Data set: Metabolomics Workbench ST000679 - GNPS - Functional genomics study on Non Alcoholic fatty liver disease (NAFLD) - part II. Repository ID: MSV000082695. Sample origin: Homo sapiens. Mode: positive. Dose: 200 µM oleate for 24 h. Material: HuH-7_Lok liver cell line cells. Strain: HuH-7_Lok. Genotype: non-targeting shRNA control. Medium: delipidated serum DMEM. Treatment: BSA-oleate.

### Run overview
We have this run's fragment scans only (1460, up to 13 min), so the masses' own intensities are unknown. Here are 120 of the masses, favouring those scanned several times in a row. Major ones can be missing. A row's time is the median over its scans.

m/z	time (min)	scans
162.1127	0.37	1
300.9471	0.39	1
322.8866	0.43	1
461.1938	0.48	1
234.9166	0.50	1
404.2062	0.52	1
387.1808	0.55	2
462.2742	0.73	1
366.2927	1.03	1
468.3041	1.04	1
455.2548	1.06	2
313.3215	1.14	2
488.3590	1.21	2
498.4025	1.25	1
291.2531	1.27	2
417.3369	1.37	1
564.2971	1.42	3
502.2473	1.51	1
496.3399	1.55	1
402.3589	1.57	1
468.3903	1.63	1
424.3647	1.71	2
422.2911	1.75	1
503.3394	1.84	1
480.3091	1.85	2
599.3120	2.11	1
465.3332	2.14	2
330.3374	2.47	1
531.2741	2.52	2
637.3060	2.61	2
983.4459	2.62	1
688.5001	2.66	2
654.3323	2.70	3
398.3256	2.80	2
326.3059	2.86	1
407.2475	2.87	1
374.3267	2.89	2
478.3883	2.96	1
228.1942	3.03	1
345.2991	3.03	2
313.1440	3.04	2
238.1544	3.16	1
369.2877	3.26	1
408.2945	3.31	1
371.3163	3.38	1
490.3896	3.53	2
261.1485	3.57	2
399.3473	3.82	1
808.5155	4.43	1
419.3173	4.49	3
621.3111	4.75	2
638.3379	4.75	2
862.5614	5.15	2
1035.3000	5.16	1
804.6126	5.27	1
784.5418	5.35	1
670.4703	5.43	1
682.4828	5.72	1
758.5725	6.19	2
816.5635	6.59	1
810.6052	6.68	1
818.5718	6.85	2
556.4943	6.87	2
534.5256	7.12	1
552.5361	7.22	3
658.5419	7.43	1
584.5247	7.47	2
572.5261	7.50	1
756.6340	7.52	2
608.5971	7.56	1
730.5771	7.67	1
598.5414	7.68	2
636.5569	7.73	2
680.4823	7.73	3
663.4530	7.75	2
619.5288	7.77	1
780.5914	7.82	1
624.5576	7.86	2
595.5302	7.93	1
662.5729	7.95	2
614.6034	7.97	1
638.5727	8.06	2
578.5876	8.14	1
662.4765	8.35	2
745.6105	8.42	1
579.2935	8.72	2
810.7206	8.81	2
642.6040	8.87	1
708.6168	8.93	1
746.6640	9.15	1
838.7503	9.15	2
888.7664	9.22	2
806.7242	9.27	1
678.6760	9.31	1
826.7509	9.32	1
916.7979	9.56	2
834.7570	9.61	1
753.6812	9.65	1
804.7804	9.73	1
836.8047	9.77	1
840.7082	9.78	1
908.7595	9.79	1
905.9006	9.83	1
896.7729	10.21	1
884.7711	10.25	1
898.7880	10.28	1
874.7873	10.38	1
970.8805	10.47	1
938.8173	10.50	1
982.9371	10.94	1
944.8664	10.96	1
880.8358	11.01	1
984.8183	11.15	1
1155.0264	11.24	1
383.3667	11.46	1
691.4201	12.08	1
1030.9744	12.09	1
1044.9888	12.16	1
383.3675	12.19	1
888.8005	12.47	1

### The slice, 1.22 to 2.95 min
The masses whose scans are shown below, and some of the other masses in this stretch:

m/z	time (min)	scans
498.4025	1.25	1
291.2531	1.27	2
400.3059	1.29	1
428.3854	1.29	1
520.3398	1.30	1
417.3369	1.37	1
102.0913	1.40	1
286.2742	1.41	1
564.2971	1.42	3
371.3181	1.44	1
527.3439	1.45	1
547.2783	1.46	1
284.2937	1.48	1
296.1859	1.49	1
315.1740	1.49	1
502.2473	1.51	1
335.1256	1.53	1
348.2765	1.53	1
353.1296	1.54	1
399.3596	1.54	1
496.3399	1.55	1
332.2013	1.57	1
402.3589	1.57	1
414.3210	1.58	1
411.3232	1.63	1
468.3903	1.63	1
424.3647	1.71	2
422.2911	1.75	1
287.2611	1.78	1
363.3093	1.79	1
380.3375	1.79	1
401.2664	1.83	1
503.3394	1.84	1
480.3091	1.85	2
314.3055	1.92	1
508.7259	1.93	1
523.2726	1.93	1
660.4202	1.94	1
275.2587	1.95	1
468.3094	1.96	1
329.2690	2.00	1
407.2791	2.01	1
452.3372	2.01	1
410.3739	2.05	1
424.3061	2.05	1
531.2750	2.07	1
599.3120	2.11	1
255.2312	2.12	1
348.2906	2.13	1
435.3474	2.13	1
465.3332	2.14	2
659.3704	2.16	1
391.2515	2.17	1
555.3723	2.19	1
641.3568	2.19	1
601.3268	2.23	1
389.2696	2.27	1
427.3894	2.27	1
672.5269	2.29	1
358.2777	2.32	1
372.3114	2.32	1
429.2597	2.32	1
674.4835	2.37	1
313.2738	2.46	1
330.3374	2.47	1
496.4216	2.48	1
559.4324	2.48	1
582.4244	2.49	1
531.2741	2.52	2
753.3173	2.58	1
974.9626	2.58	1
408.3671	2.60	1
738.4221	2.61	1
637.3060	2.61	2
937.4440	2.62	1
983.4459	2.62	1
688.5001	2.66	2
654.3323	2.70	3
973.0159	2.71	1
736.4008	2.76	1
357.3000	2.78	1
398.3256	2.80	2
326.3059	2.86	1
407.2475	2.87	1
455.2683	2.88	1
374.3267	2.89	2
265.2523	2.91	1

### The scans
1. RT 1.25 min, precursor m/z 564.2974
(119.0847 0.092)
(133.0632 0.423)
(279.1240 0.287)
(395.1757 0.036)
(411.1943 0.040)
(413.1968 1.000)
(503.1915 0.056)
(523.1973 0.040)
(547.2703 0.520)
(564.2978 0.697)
Ion C33H42NO7+, likely [M+NH4]+ of C33H38O7; structure open. Estimated probability 0.77.
Fragment ions: m/z 119.0847 C9H11+; m/z 279.1240 C15H19O5+; m/z 413.1968 C24H29O6+; m/z 547.2703 C33H39O7+ loss of NH3; m/z 564.2978 C33H42NO7+ precursor

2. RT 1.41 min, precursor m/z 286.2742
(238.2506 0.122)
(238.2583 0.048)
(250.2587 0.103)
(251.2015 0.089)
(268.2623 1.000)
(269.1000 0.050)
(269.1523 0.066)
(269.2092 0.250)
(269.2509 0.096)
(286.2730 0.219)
Losses from the precursor: H2O to 268.2623. Formula candidates: C17H36NO2+ 0.58. If right, neutral C17H35NO2, [M+H]+. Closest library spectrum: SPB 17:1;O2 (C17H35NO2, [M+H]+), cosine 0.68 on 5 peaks; too weak to name it.

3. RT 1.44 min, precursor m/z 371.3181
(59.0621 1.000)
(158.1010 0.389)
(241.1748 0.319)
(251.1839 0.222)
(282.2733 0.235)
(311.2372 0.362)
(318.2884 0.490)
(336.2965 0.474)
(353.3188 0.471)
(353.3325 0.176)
Formula: undetermined. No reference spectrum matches.

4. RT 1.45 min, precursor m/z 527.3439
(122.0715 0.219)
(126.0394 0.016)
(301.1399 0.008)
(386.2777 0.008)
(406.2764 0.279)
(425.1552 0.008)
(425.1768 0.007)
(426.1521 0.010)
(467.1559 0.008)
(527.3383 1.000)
Ion C30H47N4O2S+, likely [M]+ of C30H47N4O2S; structure open. Estimated probability 0.93. Likely class: Diazines.
Chance of each structure for C30H47N4O2S [M]+: 13% CCCCCC=CCC=CCCCCCCCC(=O)OCCc1sc[n+](Cc2cnc(C)nc2N)c1C (in silico); 6% CCCCCC=CCC=CCCCCCCCC(=O)Nc1nc(C)ncc1C[n+]1csc(CCO)c1C (in silico); 81% none of these
Fragment ions: m/z 122.0715 C6H8N3+; m/z 527.3383 C30H47N4O2S+ precursor

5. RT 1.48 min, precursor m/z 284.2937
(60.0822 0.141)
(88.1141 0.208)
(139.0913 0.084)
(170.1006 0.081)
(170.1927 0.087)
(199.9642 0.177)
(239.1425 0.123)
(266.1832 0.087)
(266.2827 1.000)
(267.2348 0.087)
Ion C18H38NO+, likely [M+H]+ of C18H37NO; structure open. This scan alone may not settle the call. Estimated probability 0.74.
Fragment ions: m/z 266.2827 C18H36N+ loss of H2O

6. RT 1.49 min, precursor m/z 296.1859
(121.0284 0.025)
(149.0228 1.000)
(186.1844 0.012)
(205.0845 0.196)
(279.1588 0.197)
Composition C16H26NO4+; not identified further. Estimated probability 1.00. Likely class: Benzene and substituted derivatives.
Fragment ions: m/z 149.0228 C8H5O3+; m/z 279.1588 C16H23O4+ loss of NH3

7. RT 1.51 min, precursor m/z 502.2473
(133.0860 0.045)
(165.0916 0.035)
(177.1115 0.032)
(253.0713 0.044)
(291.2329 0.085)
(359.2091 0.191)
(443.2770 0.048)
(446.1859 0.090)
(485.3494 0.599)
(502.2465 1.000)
Losses from the precursor: C4H8 to 446.1859. Small ions: 133.0860 C6H13O3+. Formula: undetermined. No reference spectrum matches.

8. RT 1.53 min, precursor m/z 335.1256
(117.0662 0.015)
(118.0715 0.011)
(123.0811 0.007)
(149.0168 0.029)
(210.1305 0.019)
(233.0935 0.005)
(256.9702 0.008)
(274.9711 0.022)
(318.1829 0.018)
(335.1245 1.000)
Composition C19H20NaO4+; not identified further. Another ion of the same compound would help confirm this.

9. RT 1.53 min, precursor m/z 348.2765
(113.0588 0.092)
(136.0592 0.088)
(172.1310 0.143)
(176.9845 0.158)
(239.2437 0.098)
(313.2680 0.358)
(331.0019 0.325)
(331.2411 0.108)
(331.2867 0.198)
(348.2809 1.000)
Formula: undetermined. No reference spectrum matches.

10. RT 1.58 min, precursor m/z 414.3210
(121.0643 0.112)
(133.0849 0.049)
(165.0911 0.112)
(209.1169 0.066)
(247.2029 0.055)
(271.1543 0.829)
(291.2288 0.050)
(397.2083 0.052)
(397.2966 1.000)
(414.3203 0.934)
Ion C23H44NO5+, likely [M+NH4]+ of C23H40O5; structure open. Estimated probability 0.92.
Fragment ions: m/z 121.0643 C8H9O+; m/z 165.0911 C10H13O2+; m/z 209.1169 C12H17O3+; m/z 271.1543 C14H23O5+; m/z 397.2966 C23H41O5+ loss of NH3; m/z 414.3203 C23H44NO5+ precursor

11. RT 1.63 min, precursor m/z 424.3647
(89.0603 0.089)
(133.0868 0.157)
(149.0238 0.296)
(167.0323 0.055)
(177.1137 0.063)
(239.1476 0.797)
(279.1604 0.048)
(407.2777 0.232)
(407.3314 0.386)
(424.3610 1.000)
[M+NH4]+ of C22H46O6; probably Laureth-5, CCCCCCCCCCCCOCCOCCOCCOCCOCCO or a near isomer. Estimated probability 0.70. Likely class: Organooxygen compounds. This scan alone may not settle the call.
Fragment ions: m/z 239.1476 C10H23O6+; m/z 424.3610 C22H50NO6+ precursor

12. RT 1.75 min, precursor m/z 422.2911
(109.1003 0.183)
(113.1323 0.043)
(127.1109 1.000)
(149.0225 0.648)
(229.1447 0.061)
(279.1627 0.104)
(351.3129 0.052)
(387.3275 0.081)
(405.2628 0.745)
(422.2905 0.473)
Ion C24H40NO5+, likely [M+NH4]+ of C24H36O5; structure open. Estimated probability 0.85. Likely class: Benzene and substituted derivatives.
Fragment ions: m/z 109.1003 C8H13+; m/z 113.1323 C8H17+; m/z 127.1109 C8H15O+; m/z 149.0225 C8H5O3+; m/z 229.1447 C12H21O4+; m/z 405.2628 C24H37O5+ loss of NH3; m/z 422.2905 C24H40NO5+ precursor

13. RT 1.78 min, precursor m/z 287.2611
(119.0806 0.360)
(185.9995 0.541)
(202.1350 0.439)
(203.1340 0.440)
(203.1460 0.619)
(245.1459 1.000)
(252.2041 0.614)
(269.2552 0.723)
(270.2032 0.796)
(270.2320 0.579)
Formula: undetermined. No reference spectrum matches.

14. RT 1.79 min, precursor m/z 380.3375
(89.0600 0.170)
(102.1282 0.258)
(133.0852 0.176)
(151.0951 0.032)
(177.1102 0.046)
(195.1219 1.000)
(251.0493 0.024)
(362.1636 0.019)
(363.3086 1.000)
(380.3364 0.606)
Composition C20H46NO5+; not identified further. Estimated probability 0.99. Likely class: Organooxygen compounds.
Fragment ions: m/z 195.1219 C8H19O5+; m/z 363.3086 C20H43O5+ loss of NH3; m/z 380.3364 C20H46NO5+ precursor

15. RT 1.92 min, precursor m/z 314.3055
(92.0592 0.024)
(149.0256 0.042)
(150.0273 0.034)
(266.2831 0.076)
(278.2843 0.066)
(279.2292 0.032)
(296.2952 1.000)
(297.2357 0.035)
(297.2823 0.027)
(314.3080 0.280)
Ion C19H40NO2+, likely [M+H]+ of C19H39NO2; structure open. Estimated probability 0.96.
Fragment ions: m/z 266.2831 C18H36N+ loss of CH4O2; m/z 278.2843 C19H36N+ loss of 2 H2O; m/z 296.2952 C19H38NO+ loss of H2O; m/z 314.3080 C19H40NO2+ precursor

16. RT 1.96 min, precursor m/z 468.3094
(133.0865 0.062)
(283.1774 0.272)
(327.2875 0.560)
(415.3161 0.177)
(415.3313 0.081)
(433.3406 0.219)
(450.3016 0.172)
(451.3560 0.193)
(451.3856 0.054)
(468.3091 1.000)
[M+H]+ of LPE 17:0, C22H46NO7P (rule-based lipid annotation). Branching and the place of the chain on the backbone are not determined.
Fragment ions: m/z 133.0865 C6H13O3+; m/z 468.3091 C22H47NO7P+ precursor

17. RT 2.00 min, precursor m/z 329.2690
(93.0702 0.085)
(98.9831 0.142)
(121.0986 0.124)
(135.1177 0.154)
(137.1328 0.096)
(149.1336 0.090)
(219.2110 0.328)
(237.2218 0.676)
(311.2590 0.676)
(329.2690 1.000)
Composition C19H37O4+; not identified further. Estimated probability 1.00. Likely class: Glycerolipids.
Fragment ions: m/z 93.0702 C7H9+; m/z 135.1177 C10H15+; m/z 137.1328 C10H17+; m/z 219.2110 C16H27+; m/z 237.2218 C16H29O+ loss of C3H8O3; m/z 311.2590 C19H35O3+ loss of H2O; m/z 329.2690 C19H37O4+ precursor

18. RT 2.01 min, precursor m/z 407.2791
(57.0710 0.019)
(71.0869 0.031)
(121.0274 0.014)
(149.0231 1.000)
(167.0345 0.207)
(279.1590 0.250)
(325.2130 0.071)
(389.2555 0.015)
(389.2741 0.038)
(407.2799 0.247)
Ion C24H39O5+, likely [M+H]+ of C24H38O5; structure open. Estimated probability 0.99. Likely class: Benzene and substituted derivatives.
Fragment ions: m/z 149.0231 C8H5O3+; m/z 167.0345 C8H7O4+; m/z 279.1590 C16H23O4+; m/z 407.2799 C24H39O5+ precursor

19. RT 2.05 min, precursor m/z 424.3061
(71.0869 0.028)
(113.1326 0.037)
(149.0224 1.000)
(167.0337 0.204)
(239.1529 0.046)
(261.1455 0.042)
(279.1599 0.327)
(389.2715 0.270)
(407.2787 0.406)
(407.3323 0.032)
Appears at about the same time as scan 18, and together they fit one molecule, C24H38O5, as [M+H]+ there and [M+NH4]+ here. The ion is then C24H42NO5+.
Fragment ions: m/z 149.0224 C8H5O3+; m/z 167.0337 C8H7O4+; m/z 279.1599 C16H23O4+; m/z 407.2787 C24H39O5+ loss of NH3

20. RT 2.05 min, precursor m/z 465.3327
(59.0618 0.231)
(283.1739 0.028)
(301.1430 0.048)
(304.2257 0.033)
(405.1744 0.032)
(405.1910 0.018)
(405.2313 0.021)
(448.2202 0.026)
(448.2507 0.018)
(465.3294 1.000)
Composition C26H45N2O5+; not identified further. Another ion of the same compound would help confirm this.

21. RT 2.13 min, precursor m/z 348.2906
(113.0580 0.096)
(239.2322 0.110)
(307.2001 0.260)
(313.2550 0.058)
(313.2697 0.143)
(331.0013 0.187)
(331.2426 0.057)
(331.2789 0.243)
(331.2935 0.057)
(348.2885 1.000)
Formula: undetermined. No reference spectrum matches.

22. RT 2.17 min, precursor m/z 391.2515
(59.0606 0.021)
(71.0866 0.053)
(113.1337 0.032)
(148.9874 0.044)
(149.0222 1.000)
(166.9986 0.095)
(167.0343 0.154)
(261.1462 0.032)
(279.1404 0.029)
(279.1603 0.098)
Tentative composition C20H39O5S+. This spectrum alone may not be enough to confirm it.

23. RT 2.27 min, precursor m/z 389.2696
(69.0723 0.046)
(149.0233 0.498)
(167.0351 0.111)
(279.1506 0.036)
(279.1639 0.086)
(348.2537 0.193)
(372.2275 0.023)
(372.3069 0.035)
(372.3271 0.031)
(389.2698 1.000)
Tentative composition C24H37O4+. This scan alone may not settle the call. Estimated probability 0.75.
Chance of each structure for C24H36O4 [M+H]+: 5% 2-hexadec-15-enoxycarbonylbenzoic acid, C=CCCCCCCCCCCCCCCOC(=O)c1ccccc1C(=O)O; 4% C=C(C)CCOC(=O)c1ccccc1C(=O)OCCCCCCCCCCC; 3% 2-[(E)-hexadec-8-enoxy]carbonylbenzoic acid, CCCCCCCC=CCCCCCCCOC(=O)c1ccccc1C(=O)O; 3% 2-[(E)-hexadec-9-enoxy]carbonylbenzoic acid, CCCCCCC=CCCCCCCCCOC(=O)c1ccccc1C(=O)O; 3% 2-[(E)-hexadec-7-enoxy]carbonylbenzoic acid, CCCCCCCCC=CCCCCCCOC(=O)c1ccccc1C(=O)O; 82% none of these
Fragment ions: m/z 149.0233 C8H5O3+; m/z 389.2698 C24H37O4+ precursor

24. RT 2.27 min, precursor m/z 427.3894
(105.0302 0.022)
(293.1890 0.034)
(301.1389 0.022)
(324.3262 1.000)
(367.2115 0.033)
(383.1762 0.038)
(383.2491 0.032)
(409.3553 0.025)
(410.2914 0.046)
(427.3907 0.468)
Formula candidates: C25H51N2O3+ 0.32. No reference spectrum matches.

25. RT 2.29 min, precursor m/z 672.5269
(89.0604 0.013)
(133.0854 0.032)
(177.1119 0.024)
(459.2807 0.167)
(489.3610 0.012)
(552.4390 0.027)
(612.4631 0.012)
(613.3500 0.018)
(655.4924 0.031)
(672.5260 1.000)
Ion C34H74NO11+, likely [M+NH4]+ of C34H70O11; structure open. Estimated probability 0.86. Likely class: Organooxygen compounds.
Chance of each structure for C34H70O11 [M+NH4]+: 35% CCCCCCCCCCCCCCOCCOCCOCCOCCOCCOCCOCCOCCOCCOCCO; 5% CCCCCCCCCCCCC(C)OCCOCCOCCOCCOCCOCCOCCOCCOCCOCCO (in silico); 60% none of these
Fragment ions: m/z 89.0604 C4H9O2+; m/z 133.0854 C6H13O3+; m/z 177.1119 C8H17O4+; m/z 459.2807 C20H43O11+; m/z 552.4390 C33H60O6+•; m/z 672.5260 C34H74NO11+ precursor

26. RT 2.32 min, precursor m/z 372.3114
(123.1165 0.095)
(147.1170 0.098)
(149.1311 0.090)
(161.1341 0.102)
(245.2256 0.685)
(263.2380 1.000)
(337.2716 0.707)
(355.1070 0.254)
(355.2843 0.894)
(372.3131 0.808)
[M+NH4]+ of MG 18:2, C21H38O4. Estimated probability 0.95.
Fragment ions: m/z 123.1165 C9H15+; m/z 147.1170 C11H15+; m/z 245.2256 C18H29+; m/z 263.2380 C18H31O+; m/z 355.2843 C21H39O4+ loss of NH3; m/z 372.3131 C21H42NO4+ precursor

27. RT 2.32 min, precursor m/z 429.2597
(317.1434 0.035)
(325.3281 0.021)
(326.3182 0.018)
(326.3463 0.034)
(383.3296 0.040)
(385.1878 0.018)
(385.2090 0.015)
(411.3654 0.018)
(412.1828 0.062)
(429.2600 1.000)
Formula: undetermined. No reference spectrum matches.

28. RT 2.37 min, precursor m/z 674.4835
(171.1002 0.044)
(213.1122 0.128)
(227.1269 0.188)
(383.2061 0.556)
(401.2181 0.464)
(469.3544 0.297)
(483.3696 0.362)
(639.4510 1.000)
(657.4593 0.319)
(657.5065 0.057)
Composition C36H68NO10+; not identified further. Estimated probability 0.99. Likely class: Glycerolipids.
Fragment ions: m/z 213.1122 C11H17O4+; m/z 227.1269 C12H19O4+; m/z 401.2181 C20H33O8+; m/z 469.3544 C27H49O6+; m/z 483.3696 C28H51O6+; m/z 657.4593 C36H65O10+ loss of NH3

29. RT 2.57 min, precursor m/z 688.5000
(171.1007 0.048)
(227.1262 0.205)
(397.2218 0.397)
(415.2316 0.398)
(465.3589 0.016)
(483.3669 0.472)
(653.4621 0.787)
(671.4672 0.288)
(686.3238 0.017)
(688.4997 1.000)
Tentative composition C37H70NO10+.
Fragment ions: m/z 171.1007 C9H15O3+; m/z 415.2316 C21H35O8+; m/z 483.3669 C28H51O6+; m/z 653.4621 C37H65O9+ loss of H2O + NH3; m/z 688.4997 C37H70NO10+ precursor

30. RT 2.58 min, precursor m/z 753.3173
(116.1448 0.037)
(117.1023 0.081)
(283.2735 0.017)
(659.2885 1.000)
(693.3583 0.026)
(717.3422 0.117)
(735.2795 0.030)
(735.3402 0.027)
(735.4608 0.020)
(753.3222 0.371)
Losses from the precursor: HCl to 717.3422. Small ions: 117.1023 C5H13N2O+. Formula: undetermined. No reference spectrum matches.

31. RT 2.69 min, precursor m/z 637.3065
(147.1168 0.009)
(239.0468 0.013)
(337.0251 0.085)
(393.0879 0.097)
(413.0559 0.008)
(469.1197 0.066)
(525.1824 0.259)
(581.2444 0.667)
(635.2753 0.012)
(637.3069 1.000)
Tentative composition C33H51O8P2+. Another ion of the same compound would help confirm this. Estimated probability 0.76.
Fragment ions: m/z 393.0879 C15H23O8P2+; m/z 469.1197 C21H27O8P2+; m/z 525.1824 C25H35O8P2+; m/z 581.2444 C29H43O8P2+ loss of C4H8; m/z 637.3069 C33H51O8P2+ precursor

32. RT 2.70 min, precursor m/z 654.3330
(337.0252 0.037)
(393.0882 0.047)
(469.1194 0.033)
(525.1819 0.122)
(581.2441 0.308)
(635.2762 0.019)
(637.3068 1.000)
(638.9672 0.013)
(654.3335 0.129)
Tentatively CC(C)(C)c1ccc(OP2(=O)OCC3(CO2)COP(=O)(Oc2ccc(C(C)(C)C)cc2C(C)(C)C)OC3)c(C(C)(C)C)c1 (C33H50O8P2, [M+NH4]+). Estimated probability 0.63.
Chance of each structure for C33H50O8P2 [M+NH4]+: 63% CC(C)(C)c1ccc(OP2(=O)OCC3(CO2)COP(=O)(Oc2ccc(C(C)(C)C)cc2C(C)(C)C)OC3)c(C(C)(C)C)c1; 37% none of these
Fragment ions: m/z 393.0882 C15H23O8P2+; m/z 525.1819 C25H35O8P2+; m/z 581.2441 C29H43O8P2+ loss of C4H11N; m/z 637.3068 C33H51O8P2+ loss of NH3; m/z 654.3335 C33H54NO8P2+ precursor

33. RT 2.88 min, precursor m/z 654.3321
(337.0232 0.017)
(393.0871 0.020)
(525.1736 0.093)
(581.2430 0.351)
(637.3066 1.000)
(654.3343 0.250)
Tentatively CC(C)(C)c1ccc(OP2(=O)OCC3(CO2)COP(=O)(Oc2ccc(C(C)(C)C)cc2C(C)(C)C)OC3)c(C(C)(C)C)c1 (C33H50O8P2, [M+NH4]+). Estimated probability 0.63.
Chance of each structure for C33H50O8P2 [M+NH4]+: 63% CC(C)(C)c1ccc(OP2(=O)OCC3(CO2)COP(=O)(Oc2ccc(C(C)(C)C)cc2C(C)(C)C)OC3)c(C(C)(C)C)c1; 37% none of these
Fragment ions: m/z 581.2430 C29H43O8P2+ loss of C4H11N; m/z 637.3066 C33H51O8P2+ loss of NH3; m/z 654.3343 C33H54NO8P2+ precursor

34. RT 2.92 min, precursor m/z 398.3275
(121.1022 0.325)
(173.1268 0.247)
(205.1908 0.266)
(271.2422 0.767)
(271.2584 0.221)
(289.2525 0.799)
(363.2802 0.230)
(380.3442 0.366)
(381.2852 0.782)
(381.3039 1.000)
Tentative composition C23H44NO4+.

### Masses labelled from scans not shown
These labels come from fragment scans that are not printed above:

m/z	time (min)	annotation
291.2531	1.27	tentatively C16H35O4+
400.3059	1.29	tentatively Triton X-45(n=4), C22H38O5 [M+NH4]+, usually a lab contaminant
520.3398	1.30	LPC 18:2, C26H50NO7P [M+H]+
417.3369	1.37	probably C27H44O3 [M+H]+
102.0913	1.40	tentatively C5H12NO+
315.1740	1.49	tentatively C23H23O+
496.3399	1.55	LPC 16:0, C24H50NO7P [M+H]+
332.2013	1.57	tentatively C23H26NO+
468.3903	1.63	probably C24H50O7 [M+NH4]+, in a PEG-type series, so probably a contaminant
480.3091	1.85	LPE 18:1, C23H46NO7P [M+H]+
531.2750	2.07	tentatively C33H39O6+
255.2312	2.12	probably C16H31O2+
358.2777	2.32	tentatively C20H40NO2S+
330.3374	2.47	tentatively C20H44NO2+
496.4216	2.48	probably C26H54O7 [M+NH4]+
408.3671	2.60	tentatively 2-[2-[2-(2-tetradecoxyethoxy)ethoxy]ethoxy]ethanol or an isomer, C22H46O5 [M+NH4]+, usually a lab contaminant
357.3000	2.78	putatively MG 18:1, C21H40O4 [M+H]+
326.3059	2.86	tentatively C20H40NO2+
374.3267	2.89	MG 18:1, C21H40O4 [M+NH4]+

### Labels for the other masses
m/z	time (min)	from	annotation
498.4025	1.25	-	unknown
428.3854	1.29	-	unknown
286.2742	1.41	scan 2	unknown
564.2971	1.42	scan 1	probably C33H38O7 [M+NH4]+
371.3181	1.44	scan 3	unknown
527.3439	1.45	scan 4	probably C30H47N4O2S [M]+
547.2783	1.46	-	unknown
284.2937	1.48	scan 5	probably C18H37NO [M+H]+
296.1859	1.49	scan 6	C16H26NO4+
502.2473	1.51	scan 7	unknown
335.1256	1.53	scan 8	probably C19H20NaO4+
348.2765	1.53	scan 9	unknown
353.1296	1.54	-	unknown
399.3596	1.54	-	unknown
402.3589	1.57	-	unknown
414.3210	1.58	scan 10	probably C23H40O5 [M+NH4]+
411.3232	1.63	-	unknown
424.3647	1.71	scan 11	likely Laureth-5 or an isomer, C22H46O6 [M+NH4]+, usually a lab contaminant
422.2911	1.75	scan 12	probably C24H36O5 [M+NH4]+
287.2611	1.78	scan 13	unknown
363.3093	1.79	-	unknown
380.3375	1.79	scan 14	C20H46NO5+, in a PEG-type series, so probably a contaminant
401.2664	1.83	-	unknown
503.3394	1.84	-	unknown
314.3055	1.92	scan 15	probably C19H39NO2 [M+H]+
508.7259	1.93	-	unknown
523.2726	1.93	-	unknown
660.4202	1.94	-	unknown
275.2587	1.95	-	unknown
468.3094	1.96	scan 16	LPE 17:0, C22H46NO7P [M+H]+
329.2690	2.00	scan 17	C19H37O4+
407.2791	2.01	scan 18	probably C24H38O5 [M+H]+
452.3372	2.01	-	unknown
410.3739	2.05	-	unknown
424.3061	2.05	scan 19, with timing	probably [M+NH4]+ of the molecule that gives 407.2791 (C24H38O5)
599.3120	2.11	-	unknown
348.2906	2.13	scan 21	unknown
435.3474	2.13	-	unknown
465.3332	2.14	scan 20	probably C26H45N2O5+
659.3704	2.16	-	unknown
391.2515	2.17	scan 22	tentatively C20H39O5S+
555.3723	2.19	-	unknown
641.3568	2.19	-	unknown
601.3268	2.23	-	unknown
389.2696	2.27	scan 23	tentatively C24H37O4+
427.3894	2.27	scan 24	unknown
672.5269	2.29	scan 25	probably C34H70O11 [M+NH4]+
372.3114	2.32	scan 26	MG 18:2, C21H38O4 [M+NH4]+
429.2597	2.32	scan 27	unknown
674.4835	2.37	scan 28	C36H68NO10+
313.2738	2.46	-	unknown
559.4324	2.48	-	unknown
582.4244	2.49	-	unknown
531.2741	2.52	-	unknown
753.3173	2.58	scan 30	unknown
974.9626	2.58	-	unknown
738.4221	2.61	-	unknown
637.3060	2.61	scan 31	tentatively C33H51O8P2+
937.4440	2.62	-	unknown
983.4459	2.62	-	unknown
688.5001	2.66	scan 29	tentatively C37H70NO10+
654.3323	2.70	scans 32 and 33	tentatively CC(C)(C)c1ccc(OP2(=O)OCC3(CO2)COP(=O)(Oc2ccc(C(C)(C)C)cc2C(C)(C)C)OC3)c(C(C)(C)C)c1, C33H50O8P2 [M+NH4]+, usually a lab contaminant
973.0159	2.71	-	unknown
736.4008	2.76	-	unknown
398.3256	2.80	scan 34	tentatively C23H44NO4+
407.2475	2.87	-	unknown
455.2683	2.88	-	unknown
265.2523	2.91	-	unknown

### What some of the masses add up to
- At 2.01 min, 2 masses probably come from one molecule, C24H38O5: 407.2791 [M+H]+ and 424.3061 [M+NH4]+.